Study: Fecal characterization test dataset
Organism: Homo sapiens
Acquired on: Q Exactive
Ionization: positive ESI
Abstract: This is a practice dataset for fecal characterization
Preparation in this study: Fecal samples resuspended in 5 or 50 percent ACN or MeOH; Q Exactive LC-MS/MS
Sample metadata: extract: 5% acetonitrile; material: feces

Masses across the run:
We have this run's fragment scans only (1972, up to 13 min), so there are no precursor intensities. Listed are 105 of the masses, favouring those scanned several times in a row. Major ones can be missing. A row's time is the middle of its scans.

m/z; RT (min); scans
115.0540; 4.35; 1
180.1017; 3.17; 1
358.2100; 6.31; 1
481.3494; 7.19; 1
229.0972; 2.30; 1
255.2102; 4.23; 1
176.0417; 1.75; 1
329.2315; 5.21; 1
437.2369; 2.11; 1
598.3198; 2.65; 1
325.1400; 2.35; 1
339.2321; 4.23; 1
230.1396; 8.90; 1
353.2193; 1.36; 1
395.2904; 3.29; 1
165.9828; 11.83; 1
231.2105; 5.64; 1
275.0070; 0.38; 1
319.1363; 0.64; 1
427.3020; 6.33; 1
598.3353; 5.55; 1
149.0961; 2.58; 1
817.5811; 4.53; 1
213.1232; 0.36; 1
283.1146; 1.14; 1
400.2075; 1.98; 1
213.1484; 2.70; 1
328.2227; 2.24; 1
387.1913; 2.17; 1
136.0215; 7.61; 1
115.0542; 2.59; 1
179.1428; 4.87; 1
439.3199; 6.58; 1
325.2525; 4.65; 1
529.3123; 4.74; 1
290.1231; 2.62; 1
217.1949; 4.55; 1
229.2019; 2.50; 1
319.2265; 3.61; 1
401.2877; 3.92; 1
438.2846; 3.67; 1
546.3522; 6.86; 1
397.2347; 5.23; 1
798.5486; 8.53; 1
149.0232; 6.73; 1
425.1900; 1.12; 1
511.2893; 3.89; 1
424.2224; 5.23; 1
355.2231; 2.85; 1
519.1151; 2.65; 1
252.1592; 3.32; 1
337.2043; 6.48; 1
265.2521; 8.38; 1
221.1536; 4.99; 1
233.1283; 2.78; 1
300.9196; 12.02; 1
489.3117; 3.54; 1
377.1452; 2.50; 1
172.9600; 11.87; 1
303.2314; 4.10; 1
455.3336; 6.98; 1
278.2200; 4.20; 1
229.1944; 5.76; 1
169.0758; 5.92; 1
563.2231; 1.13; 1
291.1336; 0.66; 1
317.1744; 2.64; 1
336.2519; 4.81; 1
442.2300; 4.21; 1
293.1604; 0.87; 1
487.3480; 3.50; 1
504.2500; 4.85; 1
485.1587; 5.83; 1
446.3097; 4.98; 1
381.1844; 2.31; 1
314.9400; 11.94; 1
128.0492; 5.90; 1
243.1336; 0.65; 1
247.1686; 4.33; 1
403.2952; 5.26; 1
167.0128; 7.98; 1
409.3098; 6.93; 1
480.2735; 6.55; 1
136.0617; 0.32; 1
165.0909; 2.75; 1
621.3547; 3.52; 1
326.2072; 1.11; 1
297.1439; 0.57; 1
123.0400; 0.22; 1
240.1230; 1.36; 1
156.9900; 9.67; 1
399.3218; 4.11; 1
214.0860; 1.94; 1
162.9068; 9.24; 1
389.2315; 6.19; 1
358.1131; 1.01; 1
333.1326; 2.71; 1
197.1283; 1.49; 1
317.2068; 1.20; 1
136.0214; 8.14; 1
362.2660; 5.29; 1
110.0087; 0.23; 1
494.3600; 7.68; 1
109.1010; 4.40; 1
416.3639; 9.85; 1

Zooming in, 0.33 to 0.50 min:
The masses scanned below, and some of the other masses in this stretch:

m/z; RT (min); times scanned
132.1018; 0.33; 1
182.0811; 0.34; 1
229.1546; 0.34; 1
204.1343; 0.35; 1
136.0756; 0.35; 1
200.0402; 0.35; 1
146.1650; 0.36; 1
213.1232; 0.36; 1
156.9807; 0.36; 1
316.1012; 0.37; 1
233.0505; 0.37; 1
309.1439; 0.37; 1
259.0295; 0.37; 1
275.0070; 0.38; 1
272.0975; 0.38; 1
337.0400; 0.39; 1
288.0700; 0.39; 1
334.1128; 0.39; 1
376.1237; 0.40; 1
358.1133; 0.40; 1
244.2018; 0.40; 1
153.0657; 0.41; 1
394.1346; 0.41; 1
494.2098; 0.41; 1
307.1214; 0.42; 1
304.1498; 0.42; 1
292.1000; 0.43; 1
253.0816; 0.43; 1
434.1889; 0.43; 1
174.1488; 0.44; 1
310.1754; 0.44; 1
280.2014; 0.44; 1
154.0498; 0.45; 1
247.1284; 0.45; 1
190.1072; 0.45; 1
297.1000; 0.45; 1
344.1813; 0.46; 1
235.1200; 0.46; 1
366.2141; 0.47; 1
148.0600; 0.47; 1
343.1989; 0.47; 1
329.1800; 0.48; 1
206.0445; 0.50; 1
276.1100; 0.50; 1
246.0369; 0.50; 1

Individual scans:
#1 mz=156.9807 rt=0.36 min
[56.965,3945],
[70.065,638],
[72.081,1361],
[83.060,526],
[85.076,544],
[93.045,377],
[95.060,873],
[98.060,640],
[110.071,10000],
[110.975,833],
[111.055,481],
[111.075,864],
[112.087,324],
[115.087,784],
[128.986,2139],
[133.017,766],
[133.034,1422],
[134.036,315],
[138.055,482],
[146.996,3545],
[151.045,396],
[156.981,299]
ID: Precursor loses CO to 128.986. No formula scored well. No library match.

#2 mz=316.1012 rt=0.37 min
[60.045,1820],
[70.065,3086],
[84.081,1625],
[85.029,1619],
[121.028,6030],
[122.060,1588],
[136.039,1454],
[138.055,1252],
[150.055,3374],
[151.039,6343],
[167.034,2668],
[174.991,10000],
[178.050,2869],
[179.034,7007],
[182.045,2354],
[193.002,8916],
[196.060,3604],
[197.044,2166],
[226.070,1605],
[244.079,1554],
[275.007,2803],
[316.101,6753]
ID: Precursor loses C6H12O6 to 136.039. By mass alone: 138.055 C7H8NO2+, 122.060 C7H8NO+, 85.029 C4H5O2+, 84.081 C5H10N+, 70.065 C4H8N+, 60.045 C2H6NO+. Possible markers: 84.081 (lysine or pipecolate immonium), 70.065 (proline immonium). No formula scored well. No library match.

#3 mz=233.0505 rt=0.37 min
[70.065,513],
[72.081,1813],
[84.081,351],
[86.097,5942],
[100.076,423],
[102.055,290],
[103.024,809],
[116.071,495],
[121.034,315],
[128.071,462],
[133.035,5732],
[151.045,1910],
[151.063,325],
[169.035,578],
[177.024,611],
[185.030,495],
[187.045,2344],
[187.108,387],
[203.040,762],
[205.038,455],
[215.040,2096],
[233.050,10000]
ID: Precursor loses H2O to 215.040, CH2O to 203.040, CH2O2 to 187.045. No formula scored well. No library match.

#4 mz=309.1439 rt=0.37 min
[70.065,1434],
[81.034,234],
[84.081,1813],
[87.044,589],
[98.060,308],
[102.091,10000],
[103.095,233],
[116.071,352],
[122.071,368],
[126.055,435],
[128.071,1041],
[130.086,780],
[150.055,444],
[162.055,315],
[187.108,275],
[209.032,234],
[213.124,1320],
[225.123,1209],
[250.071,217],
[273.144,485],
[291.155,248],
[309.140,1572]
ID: Formula candidates: C15H21N2O5+, score 0.65. If right, neutral C15H20N2O5, [M+H]+. Assuming C15H21N2O5+: peaks explained: 225.123 C11H17N2O3+, 213.124 C10H17N2O3+, 150.055 C8H8NO2+, 130.086 C6H12NO2+, 128.071 C6H10NO2+, 126.055 C6H8NO2+, 102.091 C5H12NO+, 87.044 C4H7O2+, 84.081 C5H10N+, 70.065 C4H8N+. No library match.

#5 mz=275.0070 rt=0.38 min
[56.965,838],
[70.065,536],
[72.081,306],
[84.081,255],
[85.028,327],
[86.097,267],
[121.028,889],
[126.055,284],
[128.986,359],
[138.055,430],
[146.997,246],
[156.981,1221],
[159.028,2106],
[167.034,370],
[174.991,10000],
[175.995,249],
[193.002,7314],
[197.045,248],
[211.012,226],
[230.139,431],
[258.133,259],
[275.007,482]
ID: Likely metal adduct ion. This scan alone may not settle the call. (p = 0.87)

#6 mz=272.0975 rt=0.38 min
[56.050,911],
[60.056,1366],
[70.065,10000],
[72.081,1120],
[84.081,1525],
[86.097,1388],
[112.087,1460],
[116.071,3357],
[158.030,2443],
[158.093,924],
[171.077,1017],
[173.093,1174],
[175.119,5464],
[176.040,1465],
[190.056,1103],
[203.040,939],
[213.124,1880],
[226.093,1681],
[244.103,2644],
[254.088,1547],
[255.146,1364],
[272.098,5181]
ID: Precursor loses H2O to 254.088, CO to 244.103, CH2O2 to 226.093. By mass alone: 171.077 C7H11N2O3+, 158.093 C6H12N3O2+, 112.087 C5H10N3+, 72.081 C4H10N+, 70.065 C4H8N+, 56.050 C3H6N+. Possible markers: 70.065 (proline immonium). No formula scored well. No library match.

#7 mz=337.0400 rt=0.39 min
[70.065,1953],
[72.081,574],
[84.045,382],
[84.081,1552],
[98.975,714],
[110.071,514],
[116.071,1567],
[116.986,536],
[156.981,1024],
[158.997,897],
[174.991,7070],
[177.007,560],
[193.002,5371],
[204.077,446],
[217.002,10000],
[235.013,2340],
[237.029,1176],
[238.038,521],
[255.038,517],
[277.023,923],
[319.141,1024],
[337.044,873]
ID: By mass alone: 116.071 C5H10NO2+, 110.071 C5H8N3+, 84.081 C5H10N+, 72.081 C4H10N+, 70.065 C4H8N+. Possible markers: 84.081 (lysine or pipecolate immonium), 70.065 (proline immonium). No formula scored well. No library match.

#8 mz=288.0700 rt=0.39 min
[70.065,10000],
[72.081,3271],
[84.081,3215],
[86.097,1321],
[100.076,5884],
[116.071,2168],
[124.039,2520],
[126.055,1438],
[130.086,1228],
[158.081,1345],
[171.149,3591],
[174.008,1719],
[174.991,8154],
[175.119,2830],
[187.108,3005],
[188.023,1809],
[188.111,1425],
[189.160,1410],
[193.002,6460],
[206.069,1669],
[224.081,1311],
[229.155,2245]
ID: By mass alone: 158.081 C7H12NO3+, 130.086 C6H12NO2+, 126.055 C6H8NO2+, 124.039 C6H6NO2+, 116.071 C5H10NO2+, 100.076 C5H10NO+, 86.097 C5H12N+, 84.081 C5H10N+, 72.081 C4H10N+, 70.065 C4H8N+. Possible markers: 84.081 (lysine or pipecolate immonium), 70.065 (proline immonium). No formula scored well. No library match.

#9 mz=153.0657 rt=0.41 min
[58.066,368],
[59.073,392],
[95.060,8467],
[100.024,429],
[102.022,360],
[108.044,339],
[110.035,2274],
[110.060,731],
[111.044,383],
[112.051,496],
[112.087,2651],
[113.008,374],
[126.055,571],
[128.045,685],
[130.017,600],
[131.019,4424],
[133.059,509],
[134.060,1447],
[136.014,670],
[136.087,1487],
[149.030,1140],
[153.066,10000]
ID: C7H9N2O2+; most likely C7H8N2O2 as [M+H]+. No structure assigned.

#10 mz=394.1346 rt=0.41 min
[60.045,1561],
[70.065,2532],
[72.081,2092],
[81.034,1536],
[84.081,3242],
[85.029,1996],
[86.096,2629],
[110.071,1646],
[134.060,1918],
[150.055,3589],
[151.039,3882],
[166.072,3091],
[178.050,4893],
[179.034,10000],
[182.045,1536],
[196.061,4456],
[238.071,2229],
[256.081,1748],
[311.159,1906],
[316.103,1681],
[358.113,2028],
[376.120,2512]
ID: Tentatively CC(=O)NC1C(O)CC(O)(C(=O)O)OC1C(OC(C)=O)C(O)COC(C)=O or a related isomer (C15H23NO11, [M+H]+). (p = 0.51).
Structure candidates for C15H23NO11 [M+H]+, most likely first: CC(=O)NC1C(O)CC(O)(C(=O)O)OC1C(OC(C)=O)C(O)COC(C)=O (0.37) | CC(=O)NC1C(O)CC(O)(C(=O)O)OC1C(O)C(COC(C)=O)OC(C)=O (0.14) | CC(=O)NC(C(O)CC(=O)C(=O)O)C(O)C(OC(C)=O)C(O)COC(C)=O (0.06) | CC(=O)NC(C(O)CC(=O)C(=O)O)C(O)C(O)C(COC(C)=O)OC(C)=O (0.04) | not listed (0.39)
Peak formulas, by exact mass: 60.045: C2H6NO+ | 70.065: C4H8N+ | 72.081: C4H10N+ | 81.034: C5H5O+ | 84.081: C5H10N+ | 85.029: C4H5O2+ | 86.096: C5H12N+ | 134.060: C8H8NO+ | 150.055: C8H8NO2+ | 151.039: C8H7O3+ | 178.050: C9H8NO3+ | 179.034: C9H7O4+ | 182.045: C8H8NO4+ | 196.061: C9H10NO4+ | 256.081: C11H14NO6+ | 316.103: C13H18NO8+ loss of C2H6O3 | 358.113: C15H20NO9+ loss of 2 H2O

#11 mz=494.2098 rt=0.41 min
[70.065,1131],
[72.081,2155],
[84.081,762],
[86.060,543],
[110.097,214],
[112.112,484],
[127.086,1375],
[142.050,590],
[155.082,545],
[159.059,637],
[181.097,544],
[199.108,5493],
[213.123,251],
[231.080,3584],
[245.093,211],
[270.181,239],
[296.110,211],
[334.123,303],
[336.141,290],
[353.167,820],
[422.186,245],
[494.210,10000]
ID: By mass alone: 155.082 C7H11N2O2+, 142.050 C6H8NO3+, 127.086 C6H11N2O+, 112.112 C7H14N+, 86.060 C4H8NO+, 84.081 C5H10N+, 72.081 C4H10N+, 70.065 C4H8N+. Possible markers: 70.065 (proline immonium). Formula candidates: C27H32N3O4S+, score 0.37. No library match.

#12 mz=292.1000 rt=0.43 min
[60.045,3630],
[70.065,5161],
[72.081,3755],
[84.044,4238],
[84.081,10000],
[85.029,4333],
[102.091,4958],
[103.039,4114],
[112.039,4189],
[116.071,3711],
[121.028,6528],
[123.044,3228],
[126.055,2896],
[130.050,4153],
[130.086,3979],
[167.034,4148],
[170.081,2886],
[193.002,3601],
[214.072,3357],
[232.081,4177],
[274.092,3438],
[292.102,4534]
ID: Formula candidates: C15H18NO3S+, score 0.61; C9H19NNaO8+, score 0.25. If right, neutral C15H17NO3S, [M+H]+. Assuming C15H18NO3S+: fragment formulas: 170.081 C8H12NO3+, 130.086 C6H12NO2+, 130.050 C5H8NO3+, 126.055 C6H8NO2+, 123.044 C7H7O2+, 121.028 C7H5O2+, 116.071 C5H10NO2+, 112.039 C5H6NO2+, 103.039 C4H7O3+, 102.091 C5H12NO+, 85.029 C4H5O2+, 84.081 C5H10N+, 84.044 C4H6NO+, 72.081 C4H10N+, 70.065 C4H8N+, 60.045 C2H6NO+. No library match.

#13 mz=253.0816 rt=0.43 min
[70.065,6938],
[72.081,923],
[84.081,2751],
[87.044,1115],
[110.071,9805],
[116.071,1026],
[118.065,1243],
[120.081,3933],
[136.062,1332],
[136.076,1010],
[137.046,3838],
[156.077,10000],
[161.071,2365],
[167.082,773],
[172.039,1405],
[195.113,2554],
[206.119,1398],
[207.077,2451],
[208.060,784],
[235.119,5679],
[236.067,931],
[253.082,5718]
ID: Ion formula C11H13N2O5+; adduct and structure open. This scan alone may not settle the call.

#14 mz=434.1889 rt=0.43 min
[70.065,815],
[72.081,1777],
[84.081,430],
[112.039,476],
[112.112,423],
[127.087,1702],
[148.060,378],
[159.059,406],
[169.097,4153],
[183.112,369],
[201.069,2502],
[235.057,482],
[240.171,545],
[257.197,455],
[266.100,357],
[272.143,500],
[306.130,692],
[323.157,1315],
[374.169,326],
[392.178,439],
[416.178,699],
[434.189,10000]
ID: C17H32N5O4S2+; most likely C17H31N5O4S2 as [M+H]+. No structure assigned. (p = 0.87). Class: Carboxylic acids and derivatives.
Peak formulas, by exact mass: 70.065: C4H8N+ | 72.081: C4H10N+ | 84.081: C5H10N+ | 112.039: C5H6NO2+ | 112.112: C7H14N+ | 127.087: C6H11N2O+ | 148.060: C5H10NO4+ | 159.059: C6H11N2OS+ | 169.097: C8H13N2O2+ | 183.112: C9H15N2O2+ | 240.171: C12H22N3O2+ | 257.197: C12H25N4O2+ | 266.100: C9H20N3O2S2+ | 272.143: C12H22N3O2S+ | 306.130: C12H24N3O2S2+ | 323.157: C12H27N4O2S2+ | 392.178: C15H30N5O3S2+ loss of C2H2O | 416.178: C17H30N5O3S2+ loss of H2O | 434.189: C17H32N5O4S2+ precursor

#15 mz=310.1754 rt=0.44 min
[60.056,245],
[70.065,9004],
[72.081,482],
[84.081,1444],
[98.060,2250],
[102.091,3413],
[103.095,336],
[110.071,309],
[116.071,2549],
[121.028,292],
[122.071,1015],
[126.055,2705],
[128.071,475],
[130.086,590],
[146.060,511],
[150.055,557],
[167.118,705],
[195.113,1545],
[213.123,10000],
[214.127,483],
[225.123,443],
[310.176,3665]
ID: Likely Pro-Pro-Pro, O=C(O)C1CCCN1C(=O)C1CCCN1C(=O)C1CCCN1 or a close isomer (C15H23N3O4, [M+H]+). (p = 0.76). Class: Polypeptides.
Peak formulas, by exact mass: 70.065: C4H8N+ | 72.081: C4H10N+ | 84.081: C5H10N+ | 98.060: C5H8NO+ | 102.091: C5H12NO+ | 116.071: C5H10NO2+ | 122.071: C6H8N3+ | 126.055: C6H8NO2+ | 128.071: C6H10NO2+ | 130.086: C6H12NO2+ | 146.060: C9H8NO+ | 150.055: C8H8NO2+ | 167.118: C9H15N2O+ | 195.113: C10H15N2O2+ | 213.123: C10H17N2O3+ loss of C5H7NO | 225.123: C11H17N2O3+ loss of C4H7NO | 310.176: C15H24N3O4+ precursor

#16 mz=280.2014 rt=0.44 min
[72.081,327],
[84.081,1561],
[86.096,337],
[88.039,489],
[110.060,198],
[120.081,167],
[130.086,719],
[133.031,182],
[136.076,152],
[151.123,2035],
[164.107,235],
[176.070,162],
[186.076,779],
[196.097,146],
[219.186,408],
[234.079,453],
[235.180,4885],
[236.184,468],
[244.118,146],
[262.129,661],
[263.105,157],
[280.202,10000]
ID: Ion formula probably C15H26N3O2+. (p = 0.61).
Peak formulas, by exact mass: 72.081: C4H10N+ | 84.081: C5H10N+ | 86.096: C5H12N+ | 88.039: C3H6NO2+ | 110.060: C6H8NO+ | 130.086: C6H12NO2+ | 151.123: C9H15N2+ | 164.107: C10H14NO+ | 219.186: C14H23N2+ loss of CH3NO2 | 235.180: C14H23N2O+ loss of CH3NO | 280.202: C15H26N3O2+ precursor

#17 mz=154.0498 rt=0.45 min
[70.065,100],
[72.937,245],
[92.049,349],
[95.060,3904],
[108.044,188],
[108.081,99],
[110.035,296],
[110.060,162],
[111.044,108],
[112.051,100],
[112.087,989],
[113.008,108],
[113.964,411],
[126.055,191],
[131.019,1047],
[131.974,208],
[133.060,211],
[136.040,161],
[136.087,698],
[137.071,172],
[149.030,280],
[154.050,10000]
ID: Ion formula probably C7H8NO3+.

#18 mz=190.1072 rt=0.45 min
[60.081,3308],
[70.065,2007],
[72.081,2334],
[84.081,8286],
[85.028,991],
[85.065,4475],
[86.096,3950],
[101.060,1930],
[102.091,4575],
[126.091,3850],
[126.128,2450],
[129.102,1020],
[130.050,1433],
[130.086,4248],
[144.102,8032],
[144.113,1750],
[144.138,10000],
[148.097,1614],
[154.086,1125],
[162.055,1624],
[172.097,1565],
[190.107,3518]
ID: Ion formula C8H16NO4+; adduct and structure open. (p = 1.00). Class: Carboxylic acids and derivatives.
Peak formulas, by exact mass: 60.081: C3H10N+ | 70.065: C4H8N+ | 72.081: C4H10N+ | 84.081: C5H10N+ | 85.028: C4H5O2+ | 85.065: C5H9O+ | 86.096: C5H12N+ | 101.060: C5H9O2+ loss of C3H7NO2 | 102.091: C5H12NO+ loss of C3H4O3 | 126.091: C7H12NO+ loss of CH2O2 + H2O | 130.050: C5H8NO3+ loss of C3H8O | 130.086: C6H12NO2+ loss of C2H4O2 | 144.102: C7H14NO2+ loss of CH2O2 | 148.097: C6H14NO3+ loss of C2H2O | 154.086: C8H12NO2+ loss of 2 H2O | 172.097: C8H14NO3+ loss of H2O | 190.107: C8H16NO4+ precursor

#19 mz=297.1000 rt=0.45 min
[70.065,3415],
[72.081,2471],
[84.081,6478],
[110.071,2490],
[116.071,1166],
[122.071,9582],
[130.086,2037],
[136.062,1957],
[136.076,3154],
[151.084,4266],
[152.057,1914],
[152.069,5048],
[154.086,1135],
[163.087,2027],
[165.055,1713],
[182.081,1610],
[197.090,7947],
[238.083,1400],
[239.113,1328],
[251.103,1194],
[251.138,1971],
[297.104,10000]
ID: By mass alone: 154.086 C8H12NO2+, 136.076 C8H10NO+, 130.086 C6H12NO2+, 122.071 C6H8N3+, 116.071 C5H10NO2+, 110.071 C5H8N3+, 84.081 C5H10N+, 72.081 C4H10N+, 70.065 C4H8N+. Possible markers: 136.076 (tyrosine immonium), 110.071 (histidine immonium), 84.081 (lysine or pipecolate immonium). No formula scored well. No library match.

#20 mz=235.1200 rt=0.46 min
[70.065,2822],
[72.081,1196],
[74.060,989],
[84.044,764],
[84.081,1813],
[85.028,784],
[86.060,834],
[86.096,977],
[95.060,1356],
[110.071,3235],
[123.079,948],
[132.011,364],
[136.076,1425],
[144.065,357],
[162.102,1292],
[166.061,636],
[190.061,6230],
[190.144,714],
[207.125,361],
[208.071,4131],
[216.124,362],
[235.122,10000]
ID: By mass alone: 162.102 C9H12N3+, 136.076 C8H10NO+, 110.071 C5H8N3+, 95.060 C5H7N2+, 86.096 C5H12N+, 86.060 C4H8NO+, 85.028 C4H5O2+, 84.081 C5H10N+, 84.044 C4H6NO+, 74.060 C3H8NO+, 72.081 C4H10N+, 70.065 C4H8N+. Possible markers: 136.076 (tyrosine immonium), 110.071 (histidine immonium), 86.096 (leucine or isoleucine immonium). No formula scored well. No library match.

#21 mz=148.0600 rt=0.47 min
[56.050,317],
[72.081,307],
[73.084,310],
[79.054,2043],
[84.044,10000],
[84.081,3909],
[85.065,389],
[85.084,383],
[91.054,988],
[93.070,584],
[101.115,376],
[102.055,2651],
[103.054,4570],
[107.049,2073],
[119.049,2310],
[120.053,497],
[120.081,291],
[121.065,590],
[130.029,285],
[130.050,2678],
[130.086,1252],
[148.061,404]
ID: Likely glutamic acid, NC(CCC(=O)O)C(=O)O (C5H9NO4, [M+H]+).

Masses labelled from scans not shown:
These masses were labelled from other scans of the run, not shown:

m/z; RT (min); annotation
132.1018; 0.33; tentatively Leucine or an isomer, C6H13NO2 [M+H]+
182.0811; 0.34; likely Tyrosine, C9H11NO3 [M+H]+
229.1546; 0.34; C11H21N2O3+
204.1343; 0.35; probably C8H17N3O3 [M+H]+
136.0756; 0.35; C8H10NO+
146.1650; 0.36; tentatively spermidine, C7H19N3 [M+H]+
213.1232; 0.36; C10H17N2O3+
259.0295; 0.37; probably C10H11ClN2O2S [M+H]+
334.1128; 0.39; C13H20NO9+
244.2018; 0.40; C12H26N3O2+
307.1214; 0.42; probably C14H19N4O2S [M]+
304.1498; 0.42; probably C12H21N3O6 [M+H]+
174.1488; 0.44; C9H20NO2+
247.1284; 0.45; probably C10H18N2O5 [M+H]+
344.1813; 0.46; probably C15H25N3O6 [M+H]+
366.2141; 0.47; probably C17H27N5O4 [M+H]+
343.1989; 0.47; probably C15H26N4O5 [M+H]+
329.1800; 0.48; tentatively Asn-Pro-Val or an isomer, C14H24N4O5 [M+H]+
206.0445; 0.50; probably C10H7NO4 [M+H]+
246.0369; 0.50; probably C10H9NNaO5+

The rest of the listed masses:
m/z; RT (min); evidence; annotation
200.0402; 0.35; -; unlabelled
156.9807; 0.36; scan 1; unlabelled
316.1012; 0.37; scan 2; unlabelled
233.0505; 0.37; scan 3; unlabelled
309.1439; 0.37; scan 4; unlabelled
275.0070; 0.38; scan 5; probably a metal adduct ion
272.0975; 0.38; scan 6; unlabelled
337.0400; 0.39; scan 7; unlabelled
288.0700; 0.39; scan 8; unlabelled
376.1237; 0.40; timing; probably [M+H-H2O]+ of the molecule that gives 394.1346 (C15H23NO11)
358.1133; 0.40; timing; probably [M+H-2H2O]+ of the molecule that gives 394.1346 (C15H23NO11)
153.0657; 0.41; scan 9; probably C7H8N2O2 [M+H]+
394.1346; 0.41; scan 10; tentatively CC(=O)NC1C(O)CC(O)(C(=O)O)OC1C(OC(C)=O)C(O)COC(C)=O or an isomer, C15H23NO11 [M+H]+
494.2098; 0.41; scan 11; unlabelled
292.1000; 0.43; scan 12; unlabelled
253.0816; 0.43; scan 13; probably C11H13N2O5+
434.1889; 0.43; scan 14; probably C17H31N5O4S2 [M+H]+
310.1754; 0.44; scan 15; likely Pro-Pro-Pro or an isomer, C15H23N3O4 [M+H]+
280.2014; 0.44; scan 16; tentatively C15H26N3O2+
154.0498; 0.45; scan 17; tentatively C7H8NO3+
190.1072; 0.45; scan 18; C8H16NO4+
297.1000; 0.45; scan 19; unlabelled
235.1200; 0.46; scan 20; unlabelled
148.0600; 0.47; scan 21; likely glutamic acid, C5H9NO4 [M+H]+
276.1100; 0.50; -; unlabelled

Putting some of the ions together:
- At 0.41 min, 3 masses probably come from one molecule, tentatively CC(=O)NC1C(O)CC(O)(C(=O)O)OC1C(OC(C)=O)C(O)COC(C)=O or an isomer (C15H23NO11): 394.1346 [M+H]+, 376.1237 [M+H-H2O]+ and 358.1133 [M+H-2H2O]+.